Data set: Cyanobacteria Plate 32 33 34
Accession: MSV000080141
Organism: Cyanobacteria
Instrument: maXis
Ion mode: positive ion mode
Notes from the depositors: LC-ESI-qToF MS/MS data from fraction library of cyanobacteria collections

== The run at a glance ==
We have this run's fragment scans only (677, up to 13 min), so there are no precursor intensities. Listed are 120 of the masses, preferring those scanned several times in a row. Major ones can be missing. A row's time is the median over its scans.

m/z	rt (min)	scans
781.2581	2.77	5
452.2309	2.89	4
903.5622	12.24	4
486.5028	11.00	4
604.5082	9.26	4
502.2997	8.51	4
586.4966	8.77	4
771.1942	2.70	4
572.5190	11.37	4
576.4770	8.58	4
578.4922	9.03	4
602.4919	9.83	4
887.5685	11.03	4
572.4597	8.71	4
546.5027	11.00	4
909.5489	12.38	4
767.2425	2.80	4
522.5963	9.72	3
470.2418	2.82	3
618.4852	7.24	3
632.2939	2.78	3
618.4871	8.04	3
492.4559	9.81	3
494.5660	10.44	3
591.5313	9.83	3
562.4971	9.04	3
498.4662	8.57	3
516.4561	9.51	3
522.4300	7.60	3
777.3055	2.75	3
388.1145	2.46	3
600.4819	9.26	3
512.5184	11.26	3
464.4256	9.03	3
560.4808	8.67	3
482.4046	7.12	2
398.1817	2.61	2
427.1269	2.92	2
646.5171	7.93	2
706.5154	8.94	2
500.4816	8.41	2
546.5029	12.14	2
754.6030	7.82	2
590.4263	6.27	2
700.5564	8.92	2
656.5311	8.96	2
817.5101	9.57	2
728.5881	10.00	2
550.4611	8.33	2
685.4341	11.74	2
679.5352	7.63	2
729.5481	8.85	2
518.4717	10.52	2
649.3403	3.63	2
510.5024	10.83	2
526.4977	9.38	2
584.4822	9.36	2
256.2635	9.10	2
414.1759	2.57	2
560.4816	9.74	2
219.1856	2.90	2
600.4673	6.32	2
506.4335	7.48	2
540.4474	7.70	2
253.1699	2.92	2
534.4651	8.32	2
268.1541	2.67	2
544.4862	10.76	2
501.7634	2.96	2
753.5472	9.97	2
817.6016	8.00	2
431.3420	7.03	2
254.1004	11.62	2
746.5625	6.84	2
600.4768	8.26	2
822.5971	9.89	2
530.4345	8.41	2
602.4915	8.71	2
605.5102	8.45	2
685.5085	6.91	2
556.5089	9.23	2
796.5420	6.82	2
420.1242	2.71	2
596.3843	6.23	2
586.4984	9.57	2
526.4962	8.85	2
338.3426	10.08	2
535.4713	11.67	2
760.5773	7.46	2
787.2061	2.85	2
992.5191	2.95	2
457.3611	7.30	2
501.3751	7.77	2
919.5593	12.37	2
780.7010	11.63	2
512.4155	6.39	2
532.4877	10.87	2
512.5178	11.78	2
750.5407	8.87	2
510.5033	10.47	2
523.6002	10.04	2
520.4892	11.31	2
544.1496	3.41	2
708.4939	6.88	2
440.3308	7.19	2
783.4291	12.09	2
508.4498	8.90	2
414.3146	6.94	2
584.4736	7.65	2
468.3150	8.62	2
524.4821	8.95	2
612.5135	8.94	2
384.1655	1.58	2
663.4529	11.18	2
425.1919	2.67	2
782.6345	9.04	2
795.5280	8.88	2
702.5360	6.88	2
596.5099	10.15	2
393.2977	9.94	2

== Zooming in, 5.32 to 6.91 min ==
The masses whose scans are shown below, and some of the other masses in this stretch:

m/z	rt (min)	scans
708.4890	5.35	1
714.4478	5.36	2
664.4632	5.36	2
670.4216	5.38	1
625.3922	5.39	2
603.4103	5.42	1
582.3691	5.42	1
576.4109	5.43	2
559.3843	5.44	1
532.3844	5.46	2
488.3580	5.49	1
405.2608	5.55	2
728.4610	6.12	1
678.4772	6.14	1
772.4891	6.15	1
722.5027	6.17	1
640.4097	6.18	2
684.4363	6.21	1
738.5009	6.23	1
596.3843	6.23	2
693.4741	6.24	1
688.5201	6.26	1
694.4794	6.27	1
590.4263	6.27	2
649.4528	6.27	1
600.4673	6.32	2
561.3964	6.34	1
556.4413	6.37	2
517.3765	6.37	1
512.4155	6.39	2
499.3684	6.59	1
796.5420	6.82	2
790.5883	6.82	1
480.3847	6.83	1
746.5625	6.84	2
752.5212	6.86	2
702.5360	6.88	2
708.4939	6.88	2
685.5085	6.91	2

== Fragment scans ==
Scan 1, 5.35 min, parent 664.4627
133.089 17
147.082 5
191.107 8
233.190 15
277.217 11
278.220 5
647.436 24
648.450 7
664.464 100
Composition C34H66NO11+; not identified further. Likely class: Benzene and substituted derivatives.
Annotated peaks:
  664.464 C34H66NO11+ (precursor)
  647.436 C34H63O11+
  277.217 C18H29O2+
  233.190 C16H25O+
  191.107 C12H15O2+

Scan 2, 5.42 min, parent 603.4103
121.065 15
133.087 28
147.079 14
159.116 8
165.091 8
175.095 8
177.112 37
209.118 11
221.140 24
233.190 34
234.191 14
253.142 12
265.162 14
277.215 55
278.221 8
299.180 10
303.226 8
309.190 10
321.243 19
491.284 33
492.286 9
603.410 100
By mass alone: 133.087 C6H13O3+.

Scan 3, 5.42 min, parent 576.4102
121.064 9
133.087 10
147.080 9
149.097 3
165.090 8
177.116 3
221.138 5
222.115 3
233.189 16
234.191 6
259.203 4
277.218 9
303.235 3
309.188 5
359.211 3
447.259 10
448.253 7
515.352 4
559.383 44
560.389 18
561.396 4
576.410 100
[M+NH4]+ of C30H54O9, probably Anapoe-X-114, CC(C)(C)CC(C)(C)c1ccc(OCCOCCOCCOCCOCCOCCOCCOCCO)cc1.
Structure candidates for C30H54O9 [M+NH4]+, most likely first:
  Anapoe-X-114, CC(C)(C)CC(C)(C)c1ccc(OCCOCCOCCOCCOCCOCCOCCOCCO)cc1: 72%
  CCCCCCCCc1ccc(OCCOCCOCCOCCOCCOCCOCCOCCO)cc1: 4%
  none of these: 24%
Annotated peaks:
  576.410 C30H58NO9+ (precursor)
  559.383 C30H55O9+
  448.253 C21H38NO9+
  447.259 C22H39O9+ (*c1ccc(OCCOCCOCCOCCOCCOCCOCCOCCO)cc1)
  233.189 C16H25O+ (*CCOc1ccc(C(C)(C)CC(C)(C)C)cc1)
  221.138 C10H21O5+ (*CCOCCOCCOCCOCCO)
  165.090 C10H13O2+
  149.097 C10H13O+
  147.080 C10H11O+
  121.064 C8H9O+

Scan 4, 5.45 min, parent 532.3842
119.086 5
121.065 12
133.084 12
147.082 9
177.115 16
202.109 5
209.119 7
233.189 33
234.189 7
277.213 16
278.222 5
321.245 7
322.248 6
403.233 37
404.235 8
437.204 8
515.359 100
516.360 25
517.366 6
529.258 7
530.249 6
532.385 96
[M+NH4]+ of C28H50O8; best candidate, uncertain: CC(C)(C)CC(C)(C)c1ccc(OCCOCCOCCOCCOCCOCCOCCO)cc1. Another ion of the same compound would help confirm this.
Annotated peaks:
  532.385 C28H54NO8+ (precursor)
  515.359 C28H51O8+
  403.233 C20H35O8+
  233.189 C16H25O+
  121.065 C8H9O+
  119.086 C9H11+

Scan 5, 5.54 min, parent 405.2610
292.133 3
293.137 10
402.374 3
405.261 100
Best ion formula, uncertain: C22H38NaO5+.
Annotated peaks:
  405.261 C22H38NaO5+ (precursor)
  293.137 C14H22NaO5+

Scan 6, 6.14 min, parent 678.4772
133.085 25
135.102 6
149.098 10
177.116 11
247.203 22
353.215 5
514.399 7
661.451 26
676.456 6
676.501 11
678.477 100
[M+NH4]+ of C35H64O11; best candidate, uncertain: CCCCCCCCCc1ccc(OCCOCCOCCOCCOCCOCCOCCOCCOCCOCCO)cc1.
Structure candidates for C35H64O11 [M+NH4]+, most likely first:
  CCCCCCCCCc1ccc(OCCOCCOCCOCCOCCOCCOCCOCCOCCOCCO)cc1: 60%
  none of these: 40%
Annotated peaks:
  678.477 C35H68NO11+ (precursor)
  661.451 C35H65O11+
  514.399 C33H54O4+•
  353.215 C16H33O8+
  135.102 C6H15O3+
  133.085 C6H13O3+

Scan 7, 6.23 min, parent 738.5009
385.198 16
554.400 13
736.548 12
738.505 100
Best ion formula, uncertain: C39H74NNaO8P+. This scan alone may not settle the call.

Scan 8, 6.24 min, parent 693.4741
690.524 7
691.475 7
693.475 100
Best ion formula, uncertain: C34H70NaO12+. Another ion of the same compound would help confirm this.

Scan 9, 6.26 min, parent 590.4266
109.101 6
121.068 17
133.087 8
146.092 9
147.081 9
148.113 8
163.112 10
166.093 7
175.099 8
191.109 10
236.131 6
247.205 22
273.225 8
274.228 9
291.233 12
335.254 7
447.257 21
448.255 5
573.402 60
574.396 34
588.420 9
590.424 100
Best ion formula, uncertain: C31H60NO9+. This scan alone may not settle the call.
Annotated peaks:
  574.396 C30H56NO9+
  573.402 C31H57O9+
  448.255 C21H38NO9+
  447.257 C22H39O9+
  291.233 C19H31O2+
  274.228 C19H30O+•
  247.205 C17H27O+
  175.099 C11H13NO+•
  163.112 C11H15O+
  147.081 C10H11O+
  109.101 C8H13+

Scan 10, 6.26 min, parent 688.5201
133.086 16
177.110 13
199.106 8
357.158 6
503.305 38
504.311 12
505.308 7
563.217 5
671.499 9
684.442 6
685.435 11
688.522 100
Best ion formula, uncertain: C34H74NO12+.

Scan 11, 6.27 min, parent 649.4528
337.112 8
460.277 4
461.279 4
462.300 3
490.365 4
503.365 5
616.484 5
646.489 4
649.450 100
Best ion formula, uncertain: C32H66NaO11+. Another ion of the same compound would help confirm this.

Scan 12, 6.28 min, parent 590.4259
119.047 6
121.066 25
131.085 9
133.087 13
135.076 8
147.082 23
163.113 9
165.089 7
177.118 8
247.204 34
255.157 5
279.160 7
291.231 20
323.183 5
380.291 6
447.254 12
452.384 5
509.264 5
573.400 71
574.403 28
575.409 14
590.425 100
Tentatively CCCCCCCCCc1ccc(OCCOCCOCCOCCOCCOCCOCCOCCO)cc1 or a related isomer (C31H56O9, [M+NH4]+).
Structure candidates for C31H56O9 [M+NH4]+, most likely first:
  CCCCCCCCCc1ccc(OCCOCCOCCOCCOCCOCCOCCOCCO)cc1: 41%
  CCCCCCCCCc1ccccc1OCCOCCOCCOCCOCCOCCOCCOCCO: 7%
  CCCCC(CCCC)c1ccc(OCCOCCOCCOCCOCCOCCOCCOCCO)cc1: 5%
  CCC(C)CCC(CC)c1ccc(OCCOCCOCCOCCOCCOCCOCCOCCO)cc1: 3%
  none of these: 44%
Annotated peaks:
  590.425 C31H60NO9+ (precursor)
  573.400 C31H57O9+
  323.183 C18H27O5+
  291.231 C19H31O2+
  279.160 C16H23O4+
  247.204 C17H27O+
  131.085 C10H11+
  121.066 C8H9O+

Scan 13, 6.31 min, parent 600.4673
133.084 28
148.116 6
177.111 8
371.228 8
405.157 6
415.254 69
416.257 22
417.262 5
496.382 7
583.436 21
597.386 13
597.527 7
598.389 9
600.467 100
Composition C30H66NO10+; not identified further. This scan alone may not settle the call.

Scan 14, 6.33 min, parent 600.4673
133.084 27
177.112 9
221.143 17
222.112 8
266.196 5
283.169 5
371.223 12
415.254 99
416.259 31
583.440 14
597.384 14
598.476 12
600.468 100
Composition C30H66NO10+; not identified further. This scan alone may not settle the call.

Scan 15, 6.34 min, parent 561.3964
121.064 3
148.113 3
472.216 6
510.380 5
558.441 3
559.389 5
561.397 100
Composition C28H58NaO9+; not identified further. Another ion of the same compound would help confirm this.

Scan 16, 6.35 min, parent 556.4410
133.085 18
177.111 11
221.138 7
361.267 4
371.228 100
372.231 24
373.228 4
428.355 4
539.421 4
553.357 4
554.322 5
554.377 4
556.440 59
Best ion formula, uncertain: C28H62NO9+. This spectrum alone may not be enough to confirm it.
Structure candidates for C28H58O9 [M+NH4]+, most likely first:
  Octaethylene glycol monododecyl ether, CCCCCCCCCCCCOCCOCCOCCOCCOCCOCCOCCOCCO: 47%
  none of these: 53%
Annotated peaks:
  556.440 C28H62NO9+ (precursor)
  371.228 C16H35O9+
  221.138 C10H21O5+
  133.085 C6H13O3+

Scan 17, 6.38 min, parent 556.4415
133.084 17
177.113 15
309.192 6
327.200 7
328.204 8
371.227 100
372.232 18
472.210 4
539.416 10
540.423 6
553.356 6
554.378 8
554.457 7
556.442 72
Best ion formula, uncertain: C28H62NO9+. Another ion of the same compound would help confirm this.
Annotated peaks:
  556.442 C28H62NO9+ (precursor)
  539.416 C28H59O9+
  371.227 C16H35O9+
  327.200 C14H31O8+
  177.113 C8H17O4+

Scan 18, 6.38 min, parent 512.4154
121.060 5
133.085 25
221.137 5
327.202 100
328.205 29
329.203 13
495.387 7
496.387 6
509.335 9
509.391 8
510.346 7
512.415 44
C26H58NO8+; most likely C26H54O8 as [M+NH4]+. No structure assigned. Likely class: Organooxygen compounds. This scan alone may not settle the call.
Structure candidates for C26H54O8 [M+NH4]+, most likely first:
  Dodecylheptaglycol, CCCCCCCCCCCCOCCOCCOCCOCCOCCOCCOCCO: 16%
  CCCCCCCCCCC(C)OCCOCCOCCOCCOCCOCCOCCO (in silico): 6%
  CCCCCCCC(CCCC)OCCOCCOCCOCCOCCOCCOCCO: 5%
  none of these: 73%
Annotated peaks:
  512.415 C26H58NO8+ (precursor)
  496.387 C25H54NO8+
  495.387 C26H55O8+
  327.202 C14H31O8+
  221.137 C10H21O5+
  133.085 C6H13O3+

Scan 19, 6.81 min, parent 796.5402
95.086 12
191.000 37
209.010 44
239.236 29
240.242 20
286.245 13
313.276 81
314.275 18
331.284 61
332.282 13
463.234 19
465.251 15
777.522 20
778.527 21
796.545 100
Neutral losses: H2O to 778.527. By mass alone: 95.086 C7H11+.

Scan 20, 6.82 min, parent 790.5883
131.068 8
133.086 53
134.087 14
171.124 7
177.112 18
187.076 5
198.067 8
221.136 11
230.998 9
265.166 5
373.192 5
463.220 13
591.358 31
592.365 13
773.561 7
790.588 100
Neutral losses: NH3 to 773.561. By mass alone: 133.086 C6H13O3+.

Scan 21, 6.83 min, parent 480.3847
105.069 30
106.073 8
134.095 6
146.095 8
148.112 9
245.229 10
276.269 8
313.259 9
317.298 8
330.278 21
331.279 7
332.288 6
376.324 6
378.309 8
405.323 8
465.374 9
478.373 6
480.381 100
By mass alone: 148.112 C10H14N+, 105.069 C8H9+.

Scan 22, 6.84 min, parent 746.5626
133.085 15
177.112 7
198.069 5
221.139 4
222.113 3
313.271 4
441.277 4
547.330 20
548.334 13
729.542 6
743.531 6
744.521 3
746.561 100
C37H80NO13+; most likely C37H76O13 as [M+NH4]+. No structure assigned. Likely class: Organooxygen compounds.
Structure candidates for C37H76O13 [M+NH4]+, most likely first:
  CCCCCCCCCCCCCOCCOCCOCCOCCOCCOCCOCCOCCOCCOCCOCCOCCO: 9%
  CCCCCCCCCCCC(C)OCCOCCOCCOCCOCCOCCOCCOCCOCCOCCOCCOCCO (in silico): 6%
  none of these: 85%
Annotated peaks:
  746.561 C37H80NO13+ (precursor)
  547.330 C24H51O13+
  313.271 C19H37O3+
  222.113 C12H16NO3+
  221.139 C10H21O5+
  177.112 C8H17O4+
  133.085 C6H13O3+

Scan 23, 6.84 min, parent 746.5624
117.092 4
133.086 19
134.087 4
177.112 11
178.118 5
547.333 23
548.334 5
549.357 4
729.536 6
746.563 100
C37H80NO13+; most likely C37H76O13 as [M+NH4]+. No structure assigned. Likely class: Organooxygen compounds.
Structure candidates for C37H76O13 [M+NH4]+, most likely first:
  CCCCCCCCCCCCCOCCOCCOCCOCCOCCOCCOCCOCCOCCOCCOCCOCCO: 9%
  CCCCCCCCCCCC(C)OCCOCCOCCOCCOCCOCCOCCOCCOCCOCCOCCOCCO (in silico): 6%
  none of these: 85%
Annotated peaks:
  746.563 C37H80NO13+ (precursor)
  729.536 C37H77O13+
  547.333 C24H51O13+
  177.112 C8H17O4+
  133.086 C6H13O3+
  117.092 C6H13O2+

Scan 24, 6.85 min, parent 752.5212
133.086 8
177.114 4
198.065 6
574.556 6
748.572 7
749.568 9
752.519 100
Best ion formula, uncertain: C40H76NNaO8P+.

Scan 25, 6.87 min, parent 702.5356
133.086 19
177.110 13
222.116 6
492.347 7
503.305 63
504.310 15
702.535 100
C35H76NO12+; most likely C35H72O12 as [M+NH4]+. No structure assigned. This scan alone may not settle the call.
Annotated peaks:
  702.535 C35H76NO12+ (precursor)
  503.305 C22H47O12+
  133.086 C6H13O3+

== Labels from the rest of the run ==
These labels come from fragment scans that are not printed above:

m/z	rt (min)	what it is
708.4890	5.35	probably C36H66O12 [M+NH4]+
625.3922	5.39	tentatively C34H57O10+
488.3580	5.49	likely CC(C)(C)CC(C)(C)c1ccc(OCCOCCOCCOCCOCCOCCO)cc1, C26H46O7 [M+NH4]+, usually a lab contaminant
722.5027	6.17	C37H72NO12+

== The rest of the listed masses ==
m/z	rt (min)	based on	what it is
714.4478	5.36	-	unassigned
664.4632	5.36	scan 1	C34H66NO11+
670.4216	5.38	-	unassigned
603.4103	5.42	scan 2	unassigned
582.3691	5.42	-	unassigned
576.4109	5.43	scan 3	likely Anapoe-X-114, C30H54O9 [M+NH4]+, usually a lab contaminant
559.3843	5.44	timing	probably [M+H]+ of the molecule that gives 576.4109 (likely Anapoe-X-114), usually a lab contaminant
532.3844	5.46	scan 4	tentatively CC(C)(C)CC(C)(C)c1ccc(OCCOCCOCCOCCOCCOCCOCCO)cc1, C28H50O8 [M+NH4]+, usually a lab contaminant
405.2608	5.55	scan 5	tentatively C22H38NaO5+
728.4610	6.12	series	probably an ethoxylated polymer, one of a series 44.026 Da apart in neutral mass
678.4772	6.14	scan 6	tentatively CCCCCCCCCc1ccc(OCCOCCOCCOCCOCCOCCOCCOCCOCCOCCO)cc1, C35H64O11 [M+NH4]+, usually a lab contaminant
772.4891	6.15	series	probably an ethoxylated polymer, one of a series 44.026 Da apart in neutral mass
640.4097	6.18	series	probably an ethoxylated polymer, one of a series 44.026 Da apart in neutral mass
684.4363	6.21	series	probably an ethoxylated polymer, one of a series 44.026 Da apart in neutral mass
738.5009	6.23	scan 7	tentatively C39H74NNaO8P+
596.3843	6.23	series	probably an ethoxylated polymer, one of a series 44.026 Da apart in neutral mass
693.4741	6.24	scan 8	tentatively C34H70NaO12+
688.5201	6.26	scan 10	tentatively C34H74NO12+
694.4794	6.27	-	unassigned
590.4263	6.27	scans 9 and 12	tentatively CCCCCCCCCc1ccc(OCCOCCOCCOCCOCCOCCOCCOCCO)cc1 or an isomer, C31H56O9 [M+NH4]+, usually a lab contaminant
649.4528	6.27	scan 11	tentatively C32H66NaO11+
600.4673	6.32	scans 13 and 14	probably C30H66NO10+
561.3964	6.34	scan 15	probably C28H58NaO9+
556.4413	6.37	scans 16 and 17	tentatively C28H62NO9+
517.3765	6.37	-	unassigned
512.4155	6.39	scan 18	probably C26H54O8 [M+NH4]+
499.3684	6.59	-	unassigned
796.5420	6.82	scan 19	unassigned
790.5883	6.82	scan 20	unassigned
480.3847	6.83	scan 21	unassigned
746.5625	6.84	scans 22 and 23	probably C37H76O13 [M+NH4]+
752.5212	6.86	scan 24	tentatively C40H76NNaO8P+
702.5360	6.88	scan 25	probably C35H72O12 [M+NH4]+
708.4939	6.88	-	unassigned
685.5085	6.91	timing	probably [M+H]+ of the molecule that gives 702.5360 (C35H72O12)

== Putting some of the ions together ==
- At 5.43 min, 2 masses probably come from one molecule, likely Anapoe-X-114 (C30H54O9), usually a lab contaminant: 576.4109 [M+NH4]+ and 559.3843 [M+H]+.
- At 6.88 min, 2 masses probably come from one molecule, C35H72O12: 702.5360 [M+NH4]+ and 685.5085 [M+H]+.